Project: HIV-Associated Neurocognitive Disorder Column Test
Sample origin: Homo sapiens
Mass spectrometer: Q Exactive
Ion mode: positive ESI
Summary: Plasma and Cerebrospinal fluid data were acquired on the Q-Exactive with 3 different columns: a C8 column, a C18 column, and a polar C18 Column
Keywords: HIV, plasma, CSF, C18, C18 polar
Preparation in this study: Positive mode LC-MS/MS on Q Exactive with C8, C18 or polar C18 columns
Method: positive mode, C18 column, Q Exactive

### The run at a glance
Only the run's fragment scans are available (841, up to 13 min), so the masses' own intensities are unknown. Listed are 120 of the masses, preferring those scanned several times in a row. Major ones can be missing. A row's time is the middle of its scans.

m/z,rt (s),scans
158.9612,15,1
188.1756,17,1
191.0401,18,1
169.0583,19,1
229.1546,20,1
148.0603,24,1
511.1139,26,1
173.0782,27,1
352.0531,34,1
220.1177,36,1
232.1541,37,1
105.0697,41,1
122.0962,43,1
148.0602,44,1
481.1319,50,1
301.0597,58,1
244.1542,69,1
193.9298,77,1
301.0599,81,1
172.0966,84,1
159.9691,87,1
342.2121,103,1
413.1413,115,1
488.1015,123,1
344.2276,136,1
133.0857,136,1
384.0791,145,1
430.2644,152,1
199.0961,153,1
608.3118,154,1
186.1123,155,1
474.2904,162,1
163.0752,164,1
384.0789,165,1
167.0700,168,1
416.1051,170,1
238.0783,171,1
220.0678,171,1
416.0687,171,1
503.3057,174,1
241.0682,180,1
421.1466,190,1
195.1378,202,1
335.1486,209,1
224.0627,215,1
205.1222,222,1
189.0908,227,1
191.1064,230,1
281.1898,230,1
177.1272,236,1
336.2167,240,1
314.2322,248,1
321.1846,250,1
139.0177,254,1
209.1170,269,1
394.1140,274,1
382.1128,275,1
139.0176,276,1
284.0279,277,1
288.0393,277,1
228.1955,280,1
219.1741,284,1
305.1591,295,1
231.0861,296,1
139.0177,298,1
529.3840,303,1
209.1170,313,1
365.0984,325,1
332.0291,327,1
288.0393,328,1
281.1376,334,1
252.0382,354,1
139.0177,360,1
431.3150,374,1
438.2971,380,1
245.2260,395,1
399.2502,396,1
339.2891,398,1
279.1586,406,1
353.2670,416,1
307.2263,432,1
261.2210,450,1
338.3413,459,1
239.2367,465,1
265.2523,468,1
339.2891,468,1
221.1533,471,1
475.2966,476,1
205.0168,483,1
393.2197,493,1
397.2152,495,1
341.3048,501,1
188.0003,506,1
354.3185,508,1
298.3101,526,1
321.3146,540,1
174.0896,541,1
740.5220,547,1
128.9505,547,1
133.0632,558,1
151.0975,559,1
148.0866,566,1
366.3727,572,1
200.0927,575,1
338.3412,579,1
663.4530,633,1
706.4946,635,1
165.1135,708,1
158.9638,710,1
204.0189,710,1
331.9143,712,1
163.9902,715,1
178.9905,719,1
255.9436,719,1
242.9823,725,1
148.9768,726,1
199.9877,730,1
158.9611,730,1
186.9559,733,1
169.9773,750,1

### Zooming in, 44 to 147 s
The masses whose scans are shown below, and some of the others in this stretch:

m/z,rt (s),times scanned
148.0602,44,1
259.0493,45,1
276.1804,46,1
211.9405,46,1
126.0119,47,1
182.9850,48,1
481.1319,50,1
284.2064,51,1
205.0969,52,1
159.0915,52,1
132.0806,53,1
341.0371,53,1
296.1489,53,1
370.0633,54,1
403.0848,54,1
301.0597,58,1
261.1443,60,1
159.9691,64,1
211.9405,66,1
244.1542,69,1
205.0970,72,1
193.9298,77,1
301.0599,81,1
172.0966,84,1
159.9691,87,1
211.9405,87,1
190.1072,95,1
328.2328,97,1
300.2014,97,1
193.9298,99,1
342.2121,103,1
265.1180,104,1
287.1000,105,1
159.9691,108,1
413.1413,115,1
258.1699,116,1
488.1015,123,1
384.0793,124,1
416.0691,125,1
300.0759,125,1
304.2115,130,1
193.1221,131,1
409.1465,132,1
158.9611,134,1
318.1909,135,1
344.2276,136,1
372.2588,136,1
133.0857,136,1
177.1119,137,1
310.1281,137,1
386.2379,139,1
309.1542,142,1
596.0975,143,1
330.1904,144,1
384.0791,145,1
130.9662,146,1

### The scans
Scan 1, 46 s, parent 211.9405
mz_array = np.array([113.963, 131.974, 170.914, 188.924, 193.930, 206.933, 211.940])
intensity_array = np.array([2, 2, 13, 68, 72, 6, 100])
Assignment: Reads as inorganic or metal-containing ion.

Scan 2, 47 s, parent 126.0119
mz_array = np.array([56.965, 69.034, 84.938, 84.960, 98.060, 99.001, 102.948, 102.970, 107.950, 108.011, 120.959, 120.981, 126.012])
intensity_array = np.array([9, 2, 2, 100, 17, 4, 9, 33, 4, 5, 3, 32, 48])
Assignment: Reads as inorganic or metal-containing ion.

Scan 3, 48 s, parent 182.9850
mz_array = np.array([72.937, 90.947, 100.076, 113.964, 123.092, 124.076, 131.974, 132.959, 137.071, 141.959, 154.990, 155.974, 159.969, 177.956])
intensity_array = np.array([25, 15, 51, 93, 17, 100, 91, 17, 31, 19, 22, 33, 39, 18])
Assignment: Reads as inorganic or metal-containing ion. A better scan would help confirm this.

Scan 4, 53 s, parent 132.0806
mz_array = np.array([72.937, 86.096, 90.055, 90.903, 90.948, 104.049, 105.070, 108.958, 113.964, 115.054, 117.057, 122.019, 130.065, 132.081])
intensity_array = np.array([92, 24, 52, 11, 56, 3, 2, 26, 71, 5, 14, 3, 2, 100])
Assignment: The ion is C9H10N+. Much of the strong signal is not assigned to this ion.

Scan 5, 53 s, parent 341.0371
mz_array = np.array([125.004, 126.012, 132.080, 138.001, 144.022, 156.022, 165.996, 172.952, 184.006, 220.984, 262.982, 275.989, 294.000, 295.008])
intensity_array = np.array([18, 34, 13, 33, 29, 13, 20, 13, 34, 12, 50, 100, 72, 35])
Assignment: Formula candidates: C12H13N4O4S2+ 0.53. If right, neutral C12H12N4O4S2, [M+H]+. Under C12H13N4O4S2+: peaks explained: 294.000 C11H8N3O3S2+, 275.989 C11H6N3O2S2+, 220.984 C9H5N2OS2+, 184.006 C7H6NO3S+, 165.996 C7H4NO2S+, 156.022 C5H6N3OS+, 144.022 C4H6N3OS+, 138.001 C6H4NOS+, 132.080 C9H10N+, 126.012 C4H4N3S+. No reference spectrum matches.

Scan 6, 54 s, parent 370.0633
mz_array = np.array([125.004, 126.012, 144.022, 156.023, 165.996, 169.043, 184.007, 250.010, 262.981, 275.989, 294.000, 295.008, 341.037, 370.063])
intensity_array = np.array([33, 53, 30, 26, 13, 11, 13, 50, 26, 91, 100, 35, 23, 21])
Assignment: No confident formula. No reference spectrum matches.

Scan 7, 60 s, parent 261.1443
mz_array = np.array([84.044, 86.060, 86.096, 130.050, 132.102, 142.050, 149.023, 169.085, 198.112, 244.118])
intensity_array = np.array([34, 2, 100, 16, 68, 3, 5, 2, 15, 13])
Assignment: C11H20N2O5, seen as [M+H]+. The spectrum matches gamma-Glutamylleucine, C(N)(CCC(=O)NC(CC(C)C)C(=O)O)C(=O)O (MSI level 2). Isomers are not excluded.
Annotated peaks: 84.044: C4H6NO+ loss of C7H15NO4; 86.060: C4H8NO+ loss of C7H13NO4; 86.096: C5H12N+ loss of C6H9NO5; 130.050: C5H8NO3+ loss of C6H13NO2; 132.102: C6H14NO2+ loss of C5H7NO3; 142.050: C6H8NO3+ loss of C5H13NO2; 169.085: C9H13O3+ loss of C2H8N2O2; 198.112: C10H16NO3+ loss of CH5NO2; 244.118: C11H18NO5+ loss of NH3

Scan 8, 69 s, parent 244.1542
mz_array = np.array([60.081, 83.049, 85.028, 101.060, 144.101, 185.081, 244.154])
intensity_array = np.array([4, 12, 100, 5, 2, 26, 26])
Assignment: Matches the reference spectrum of CAR 5:1: C12H22NO4, ion [M]+.
Annotated peaks: 60.081: C3H10N+ loss of C9H12O4; 83.049: C5H7O+ loss of C7H15NO3; 85.028: C4H5O2+ loss of C8H17NO2; 101.060: C5H9O2+ loss of C7H13NO2; 144.101: C7H14NO2+ loss of C5H8O2; 185.081: C9H13O4+ loss of C3H9N; 244.154: C12H22NO4+ (precursor)

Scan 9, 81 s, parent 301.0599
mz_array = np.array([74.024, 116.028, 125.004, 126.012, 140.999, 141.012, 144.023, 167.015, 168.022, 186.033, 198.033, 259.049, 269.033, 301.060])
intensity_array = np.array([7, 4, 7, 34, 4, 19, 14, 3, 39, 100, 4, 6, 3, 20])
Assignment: Ion formula probably C10H13N4O5S+.
Annotated peaks: 74.024: C2H4NO2+; 126.012: C4H4N3S+ loss of C6H9NO5; 141.012: C5H5N2OS+ loss of C5H8N2O4; 144.023: C4H6N3OS+ loss of C6H7NO4; 168.022: C6H6N3OS+ loss of C4H7NO4; 186.033: C6H8N3O2S+ loss of C4H5NO3; 259.049: C8H11N4O4S+ loss of C2H2O; 301.060: C10H13N4O5S+ (precursor)

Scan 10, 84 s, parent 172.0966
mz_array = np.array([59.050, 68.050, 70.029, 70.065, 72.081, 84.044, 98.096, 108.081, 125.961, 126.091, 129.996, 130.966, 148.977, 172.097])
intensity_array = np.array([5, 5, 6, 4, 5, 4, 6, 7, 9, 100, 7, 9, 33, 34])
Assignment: The ion is C8H14NO3+.
Annotated peaks: 59.050: C3H7O+ loss of C5H7NO2; 68.050: C4H6N+ loss of C4H8O3; 70.029: C3H4NO+ loss of C5H10O2; 72.081: C4H10N+ loss of C4H4O3; 98.096: C6H12N+ loss of C2H2O3; 108.081: C7H10N+ loss of CH2O2 + H2O; 126.091: C7H12NO+ loss of CH2O2; 172.097: C8H14NO3+ (precursor)

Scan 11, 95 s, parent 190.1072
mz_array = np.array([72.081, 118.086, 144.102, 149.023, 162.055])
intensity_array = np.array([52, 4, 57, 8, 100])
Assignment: The ion is C8H16NO4+.
Annotated peaks: 72.081: C4H10N+ loss of C4H6O4; 144.102: C7H14NO2+ loss of CH2O2

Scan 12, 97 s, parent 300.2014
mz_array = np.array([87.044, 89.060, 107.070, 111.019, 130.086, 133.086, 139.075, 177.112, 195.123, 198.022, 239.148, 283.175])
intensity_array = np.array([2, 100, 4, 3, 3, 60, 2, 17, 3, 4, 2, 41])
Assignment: Hexaethylene glycol, OCCOCCOCCOCCOCCOCCO; C12H26O7, [M+NH4]+. No standard was run. Likely class: Organooxygen compounds.
Annotated peaks: 89.060: C4H9O2+ from *CCOCCO; 107.070: C4H11O3+ from *OCCOCCO; 133.086: C6H13O3+ from *CCOCCOCCO; 283.175: C12H27O7+ loss of NH3
Chance of each structure for C12H26O7 [M+NH4]+: Hexaethylene glycol, OCCOCCOCCOCCOCCOCCO: 0.94; not listed: 0.06

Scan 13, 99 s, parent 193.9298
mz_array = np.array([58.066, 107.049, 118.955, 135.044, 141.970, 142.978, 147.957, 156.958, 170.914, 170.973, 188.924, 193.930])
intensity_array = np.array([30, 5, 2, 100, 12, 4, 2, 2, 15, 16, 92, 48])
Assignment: No confident formula. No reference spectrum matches.

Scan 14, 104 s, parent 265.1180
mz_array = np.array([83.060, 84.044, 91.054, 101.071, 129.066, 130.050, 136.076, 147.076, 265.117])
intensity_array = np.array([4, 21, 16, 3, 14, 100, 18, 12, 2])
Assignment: Neutral formula C13H16N2O4 ([M+H]+); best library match Phenylacetylglutamine, SMILES N=C(O)CCC(N=C(O)Cc1ccccc1)C(=O)O.
Annotated peaks: 83.060: C4H7N2+ loss of C9H10O4; 84.044: C4H6NO+ loss of C9H11NO3; 91.054: C7H7+ benzyl/tropylium; 101.071: C4H9N2O+ loss of C9H8O3; 129.066: C5H9N2O2+ loss of C8H8O2; 130.050: C5H8NO3+ from *C(CCC(=N)O)C(=O)O; 136.076: C8H10NO+ from *N=C(O)Cc1ccccc1; 147.076: C5H11N2O3+ loss of C8H6O; 265.117: C13H17N2O4+ (precursor)

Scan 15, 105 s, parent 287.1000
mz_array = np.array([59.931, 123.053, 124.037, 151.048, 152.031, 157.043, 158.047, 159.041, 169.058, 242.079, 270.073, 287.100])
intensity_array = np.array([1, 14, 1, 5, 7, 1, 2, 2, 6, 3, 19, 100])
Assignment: Appears at about the same time as scan 14, and the two masses fit one molecule, C13H16N2O4, as [M+H]+ there and [M+Na]+ here. Level 2: Phenylacetylglutamine | C13H16N2O4 | [M+Na]+ | N=C(O)CCC(N=C(O)Cc1ccccc1)C(=O)O.
Annotated peaks: 123.053: C4H8N2NaO+ loss of C9H8O3; 151.048: C5H8N2NaO2+ loss of C8H8O2; 152.031: C5H7NNaO3+ loss of C8H9NO; 169.058: C5H10N2NaO3+ loss of C8H6O; 270.073: C13H13NNaO4+ loss of NH3; 287.100: C13H16N2NaO4+ (precursor)

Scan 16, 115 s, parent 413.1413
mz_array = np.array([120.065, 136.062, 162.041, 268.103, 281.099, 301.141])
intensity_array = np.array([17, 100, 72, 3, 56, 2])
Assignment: C15H20N6O8, seen as [M+H]+. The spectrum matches N6-Threonylcarbamoyladenosine, CC(O)C(NC(=O)Nc1ncnc2c1ncn2C1OC(CO)C(O)C1O)C(=O)O (MSI level 2).
Annotated peaks: 120.065: C4H10NO3+ from *NC(C(=O)O)C(C)O; 136.062: C5H6N5+ protonated adenine; 162.041: C6H4N5O+; 281.099: C10H13N6O4+ from *n1cnc2c(NC(=O)NC(C(=O)O)C(C)O)ncnc21

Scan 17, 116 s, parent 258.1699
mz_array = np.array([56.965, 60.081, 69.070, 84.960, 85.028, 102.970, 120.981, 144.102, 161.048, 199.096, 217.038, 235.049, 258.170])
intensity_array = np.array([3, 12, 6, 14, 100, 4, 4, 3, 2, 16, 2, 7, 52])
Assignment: Level 3: CAR 6:1 | C13H23NO4 | [M+H]+.
Annotated peaks: 60.081: C3H10N+ loss of C10H14O4; 69.070: C5H9+ loss of C8H15NO4; 85.028: C4H5O2+ loss of C9H19NO2; 199.096: C10H15O4+ loss of C3H9N; 258.170: C13H24NO4+ (precursor)

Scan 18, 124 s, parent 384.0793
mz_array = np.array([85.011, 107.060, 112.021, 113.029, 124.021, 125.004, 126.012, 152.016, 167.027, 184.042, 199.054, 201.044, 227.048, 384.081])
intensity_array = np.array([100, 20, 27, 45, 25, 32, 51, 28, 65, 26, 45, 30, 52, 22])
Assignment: C14H18N5O4S2+; most likely C14H17N5O4S2 as [M+H]+. No structure assigned.
Annotated peaks: 85.011: C4H5S+; 107.060: C6H7N2+; 112.021: C5H6NS+; 124.021: C6H6NS+; 125.004: C4H3N3S+•; 126.012: C4H4N3S+; 152.016: C7H6NOS+; 167.027: C7H7N2OS+; 184.042: C8H10NO2S+; 199.054: C8H11N2O2S+ loss of C6H7N3O2S; 227.048: C9H11N2O3S+ loss of C5H7N3OS; 384.081: C14H18N5O4S2+ (precursor)
Chance of each structure for C14H17N5O4S2 [M+H]+: COCC1=CSC2C(NC(=O)C(=NOC)c3csc(N)n3)C(=O)N2C1 (in silico): 0.11; not listed: 0.89

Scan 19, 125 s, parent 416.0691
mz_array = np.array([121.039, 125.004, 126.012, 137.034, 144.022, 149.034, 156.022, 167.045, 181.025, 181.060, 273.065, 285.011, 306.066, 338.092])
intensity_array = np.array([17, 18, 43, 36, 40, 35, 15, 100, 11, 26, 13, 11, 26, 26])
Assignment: C14H18N5O6S2+; most likely C14H17N5O6S2 as [M+H]+. No structure assigned.
Annotated peaks: 121.039: C6H5N2O+; 125.004: C4H3N3S+•; 126.012: C4H4N3S+; 137.034: C6H5N2O2+; 144.022: C4H6N3OS+; 149.034: C7H5N2O2+; 156.022: C5H6N3OS+; 167.045: C7H7N2O3+; 181.025: C7H5N2O4+; 181.060: C8H9N2O3+; 273.065: C9H13N4O4S+ loss of C5H5NO2S; 285.011: C9H9N4O3S2+ loss of C5H9NO3; 306.066: C12H12N5O3S+ loss of C2H6O3S; 338.092: C13H16N5O4S+ loss of CH2O2S

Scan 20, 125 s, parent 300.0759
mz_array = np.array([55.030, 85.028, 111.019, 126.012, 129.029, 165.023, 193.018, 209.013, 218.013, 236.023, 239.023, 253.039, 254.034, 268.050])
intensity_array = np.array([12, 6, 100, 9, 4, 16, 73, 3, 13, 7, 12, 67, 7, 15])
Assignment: Ion formula probably C10H14N5O4S+.
Annotated peaks: 55.030: C2H3N2+; 85.028: C4H5O2+; 111.019: C4H3N2O2+ loss of C6H11N3O2S; 126.012: C4H4N3S+ loss of C6H10N2O4; 129.029: C4H5N2O3+ loss of C6H9N3OS; 165.023: C6H5N4S+ loss of C4H9NO4; 193.018: C7H5N4OS+ loss of C3H9NO3; 236.023: C8H6N5O2S+; 239.023: C8H7N4O3S+ loss of C2H7NO; 253.039: C9H9N4O3S+ loss of CH5NO; 254.034: C8H8N5O3S+ loss of C2H6O; 268.050: C9H10N5O3S+ loss of CH4O

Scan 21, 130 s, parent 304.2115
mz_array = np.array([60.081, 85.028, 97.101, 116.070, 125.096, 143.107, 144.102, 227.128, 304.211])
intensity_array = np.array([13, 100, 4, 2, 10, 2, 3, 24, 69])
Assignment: CAR 8:0;O, C15H29NO5, [M+H]+; acylcarnitine by its class-specific fragments.
Annotated peaks: 60.081: C3H10N+; 85.028: C4H5O2+; 97.101: C7H13+; 125.096: C8H13O+ loss of C7H17NO4; 227.128: C12H19O4+; 304.211: C15H30NO5+ (precursor)

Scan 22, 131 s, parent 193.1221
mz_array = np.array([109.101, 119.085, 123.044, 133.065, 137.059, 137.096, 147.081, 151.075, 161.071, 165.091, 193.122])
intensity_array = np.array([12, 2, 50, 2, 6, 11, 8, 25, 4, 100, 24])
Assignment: The ion is C12H17O2+.
Annotated peaks: 109.101: C8H13+ loss of C4H4O2; 123.044: C7H7O2+ loss of C5H10; 137.059: C8H9O2+ loss of C4H8; 137.096: C9H13O+ loss of C3H4O; 147.081: C10H11O+ loss of C2H6O; 151.075: C9H11O2+ loss of C3H6; 165.091: C10H13O2+ loss of C2H4; 193.122: C12H17O2+ (precursor)

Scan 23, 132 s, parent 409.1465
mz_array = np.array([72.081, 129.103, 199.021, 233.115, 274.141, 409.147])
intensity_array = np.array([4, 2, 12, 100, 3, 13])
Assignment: C18H26NaO9+; most likely C18H26O9 as [M+Na]+. No structure assigned.
Annotated peaks: 199.021: C6H8NaO6+; 233.115: C12H18NaO3+ loss of C6H8O6; 409.147: C18H26NaO9+ (precursor)

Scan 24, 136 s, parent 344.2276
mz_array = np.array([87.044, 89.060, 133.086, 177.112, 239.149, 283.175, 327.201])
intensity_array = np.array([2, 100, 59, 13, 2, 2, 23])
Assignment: heptaethylene glycol, OCCOCCOCCOCCOCCOCCOCCO; C14H30O8, [M+NH4]+. No standard was run.
Annotated peaks: 89.060: C4H9O2+ from *CCOCCO; 133.086: C6H13O3+ from *CCOCCOCCO; 177.112: C8H17O4+ from *CCOCCOCCOCCO; 327.201: C14H31O8+ loss of NH3
Chance of each structure for C14H30O8 [M+NH4]+: heptaethylene glycol, OCCOCCOCCOCCOCCOCCOCCO: 0.96; not listed: 0.04

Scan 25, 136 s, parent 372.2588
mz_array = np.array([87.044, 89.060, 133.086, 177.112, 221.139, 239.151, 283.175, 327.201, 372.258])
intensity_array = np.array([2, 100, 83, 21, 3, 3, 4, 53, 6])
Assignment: C16H38NO8+; most likely C16H34O8 as [M+NH4]+. No structure assigned.
Annotated peaks: 89.060: C4H9O2+; 133.086: C6H13O3+; 177.112: C8H17O4+; 327.201: C14H31O8+ loss of C2H7N; 372.258: C16H38NO8+ (precursor)
Chance of each structure for C16H34O8 [M+NH4]+: CCOCCOCCOCCOCCOCCOCCOCCO: 0.20; not listed: 0.80

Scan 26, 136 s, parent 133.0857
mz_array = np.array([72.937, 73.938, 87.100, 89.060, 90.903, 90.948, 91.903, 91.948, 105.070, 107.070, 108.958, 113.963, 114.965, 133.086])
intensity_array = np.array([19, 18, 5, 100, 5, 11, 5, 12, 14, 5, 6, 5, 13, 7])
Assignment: The ion is C6H13O3+. May be an in-source fragment.
Annotated peaks: 89.060: C4H9O2+ loss of C2H4O; 107.070: C4H11O3+ loss of C2H2; 133.086: C6H13O3+ (precursor)

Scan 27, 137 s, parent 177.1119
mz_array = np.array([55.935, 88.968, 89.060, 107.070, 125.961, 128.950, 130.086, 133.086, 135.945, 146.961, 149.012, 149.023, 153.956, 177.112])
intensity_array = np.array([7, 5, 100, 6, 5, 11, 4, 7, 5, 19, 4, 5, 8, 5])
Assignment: The ion is C8H17O4+.
Annotated peaks: 89.060: C4H9O2+ loss of C4H8O2; 107.070: C4H11O3+ loss of C4H6O; 133.086: C6H13O3+ loss of C2H4O; 177.112: C8H17O4+ (precursor)

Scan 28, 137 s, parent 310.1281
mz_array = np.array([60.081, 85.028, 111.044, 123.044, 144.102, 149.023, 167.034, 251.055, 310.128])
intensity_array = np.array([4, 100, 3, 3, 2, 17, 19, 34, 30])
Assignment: The ion is C15H20NO6+.
Annotated peaks: 85.028: C4H5O2+; 149.023: C8H5O3+ loss of C7H15NO3; 167.034: C8H7O4+ loss of C7H13NO2; 251.055: C12H11O6+ loss of C3H9N; 310.128: C15H20NO6+ (precursor)

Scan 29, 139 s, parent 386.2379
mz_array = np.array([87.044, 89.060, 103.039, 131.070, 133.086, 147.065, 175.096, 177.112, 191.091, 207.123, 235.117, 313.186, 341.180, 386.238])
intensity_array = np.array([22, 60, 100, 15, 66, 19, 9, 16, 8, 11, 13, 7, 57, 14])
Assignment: C16H36NO9+; most likely C16H32O9 as [M+NH4]+. No structure assigned.
Annotated peaks: 87.044: C4H7O2+; 89.060: C4H9O2+; 103.039: C4H7O3+; 131.070: C6H11O3+; 133.086: C6H13O3+; 147.065: C6H11O4+; 175.096: C8H15O4+; 177.112: C8H17O4+; 191.091: C8H15O5+; 207.123: C9H19O5+ loss of C7H17NO4; 313.186: C13H29O8+ loss of C3H7NO; 341.180: C14H29O9+ loss of C2H7N; 386.238: C16H36NO9+ (precursor)
Chance of each structure for C16H32O9 [M+NH4]+: CCOC(=O)COCCOCCOCCOCCOCCOCCO: 0.14; not listed: 0.86

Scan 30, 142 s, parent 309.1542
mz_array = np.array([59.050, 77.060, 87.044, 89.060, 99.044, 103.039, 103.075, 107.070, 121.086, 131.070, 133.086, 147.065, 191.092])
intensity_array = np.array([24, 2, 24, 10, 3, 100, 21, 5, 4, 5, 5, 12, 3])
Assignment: Ion formula probably C13H25O8+.
Annotated peaks: 59.050: C3H7O+; 87.044: C4H7O2+; 89.060: C4H9O2+; 103.039: C4H7O3+; 103.075: C5H11O2+; 107.070: C4H11O3+; 131.070: C6H11O3+ loss of C7H14O5; 133.086: C6H13O3+ loss of C7H12O5; 147.065: C6H11O4+ loss of C7H14O4

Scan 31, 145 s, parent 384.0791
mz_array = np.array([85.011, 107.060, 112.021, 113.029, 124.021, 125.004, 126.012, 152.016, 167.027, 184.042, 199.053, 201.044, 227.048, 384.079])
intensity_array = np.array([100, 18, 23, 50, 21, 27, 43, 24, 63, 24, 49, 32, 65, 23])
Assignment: C14H18N5O4S2+; most likely C14H17N5O4S2 as [M+H]+. No structure assigned.
Annotated peaks: 85.011: C4H5S+; 107.060: C6H7N2+; 112.021: C5H6NS+; 124.021: C6H6NS+; 125.004: C4H3N3S+•; 126.012: C4H4N3S+; 152.016: C7H6NOS+; 167.027: C7H7N2OS+; 184.042: C8H10NO2S+; 199.053: C8H11N2O2S+ loss of C6H7N3O2S; 227.048: C9H11N2O3S+ loss of C5H7N3OS; 384.079: C14H18N5O4S2+ (precursor)
Chance of each structure for C14H17N5O4S2 [M+H]+: COCC1=CSC2C(NC(=O)C(=NOC)c3csc(N)n3)C(=O)N2C1 (in silico): 0.11; not listed: 0.89

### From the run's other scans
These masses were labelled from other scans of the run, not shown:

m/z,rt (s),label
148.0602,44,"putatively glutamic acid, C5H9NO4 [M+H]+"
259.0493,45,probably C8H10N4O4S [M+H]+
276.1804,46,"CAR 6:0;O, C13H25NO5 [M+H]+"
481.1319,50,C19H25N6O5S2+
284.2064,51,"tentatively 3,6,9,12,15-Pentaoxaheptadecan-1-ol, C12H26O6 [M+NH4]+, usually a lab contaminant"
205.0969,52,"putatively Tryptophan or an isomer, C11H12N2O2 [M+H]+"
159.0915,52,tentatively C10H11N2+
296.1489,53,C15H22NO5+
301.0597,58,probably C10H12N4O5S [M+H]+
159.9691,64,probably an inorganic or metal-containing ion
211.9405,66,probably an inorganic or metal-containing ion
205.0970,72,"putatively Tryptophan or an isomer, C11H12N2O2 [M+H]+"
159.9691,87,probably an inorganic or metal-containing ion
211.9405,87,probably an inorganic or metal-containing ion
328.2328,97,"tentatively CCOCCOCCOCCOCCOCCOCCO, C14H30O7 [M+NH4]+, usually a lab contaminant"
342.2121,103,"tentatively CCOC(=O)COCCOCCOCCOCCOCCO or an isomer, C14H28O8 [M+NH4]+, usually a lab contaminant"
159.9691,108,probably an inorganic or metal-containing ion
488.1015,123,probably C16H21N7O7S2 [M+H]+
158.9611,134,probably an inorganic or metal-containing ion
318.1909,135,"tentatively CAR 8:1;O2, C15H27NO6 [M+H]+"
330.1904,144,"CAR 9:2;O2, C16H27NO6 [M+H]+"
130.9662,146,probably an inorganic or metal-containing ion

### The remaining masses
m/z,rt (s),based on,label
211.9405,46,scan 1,probably an inorganic or metal-containing ion
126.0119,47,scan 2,probably an inorganic or metal-containing ion
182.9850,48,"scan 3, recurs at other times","probably an inorganic or metal-containing ion (perhaps background, or a peak's tail)"
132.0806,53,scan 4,probably C9H10N+ (the spectrum may be mixed)
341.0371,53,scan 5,unassigned
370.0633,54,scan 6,unassigned
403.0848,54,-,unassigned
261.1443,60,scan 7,"putatively gamma-Glutamylleucine or an isomer, C11H20N2O5 [M+H]+"
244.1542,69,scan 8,"putatively CAR 5:1, C12H22NO4 [M]+"
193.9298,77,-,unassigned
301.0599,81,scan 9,tentatively C10H13N4O5S+
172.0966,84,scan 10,C8H14NO3+
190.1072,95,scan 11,C8H16NO4+
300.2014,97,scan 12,"Hexaethylene glycol, C12H26O7 [M+NH4]+, usually a lab contaminant"
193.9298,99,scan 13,unassigned
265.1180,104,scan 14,"putatively Phenylacetylglutamine, C13H16N2O4 [M+H]+"
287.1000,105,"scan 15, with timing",probably [M+Na]+ of the molecule that gives 265.1180 (putatively Phenylacetylglutamine)
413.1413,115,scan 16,"putatively N6-Threonylcarbamoyladenosine, C15H20N6O8 [M+H]+"
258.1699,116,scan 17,"CAR 6:1, C13H23NO4 [M+H]+"
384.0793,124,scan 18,probably C14H17N5O4S2 [M+H]+
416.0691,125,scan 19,probably C14H17N5O6S2 [M+H]+
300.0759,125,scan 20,tentatively C10H14N5O4S+
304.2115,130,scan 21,"CAR 8:0;O, C15H29NO5 [M+H]+"
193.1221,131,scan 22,C12H17O2+
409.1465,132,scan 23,probably C18H26O9 [M+Na]+
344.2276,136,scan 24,"heptaethylene glycol, C14H30O8 [M+NH4]+, usually a lab contaminant"
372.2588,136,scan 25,probably C16H34O8 [M+NH4]+
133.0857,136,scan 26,probably C6H13O3+
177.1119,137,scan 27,C8H17O4+
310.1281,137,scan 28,C15H20NO6+
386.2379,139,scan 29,probably C16H32O9 [M+NH4]+
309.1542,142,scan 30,tentatively C13H25O8+
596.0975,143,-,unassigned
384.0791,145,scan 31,probably C14H17N5O4S2 [M+H]+

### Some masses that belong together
- At 104 s, 2 masses probably come from one molecule, putatively Phenylacetylglutamine (C13H16N2O4): 265.1180 [M+H]+ and 287.1000 [M+Na]+.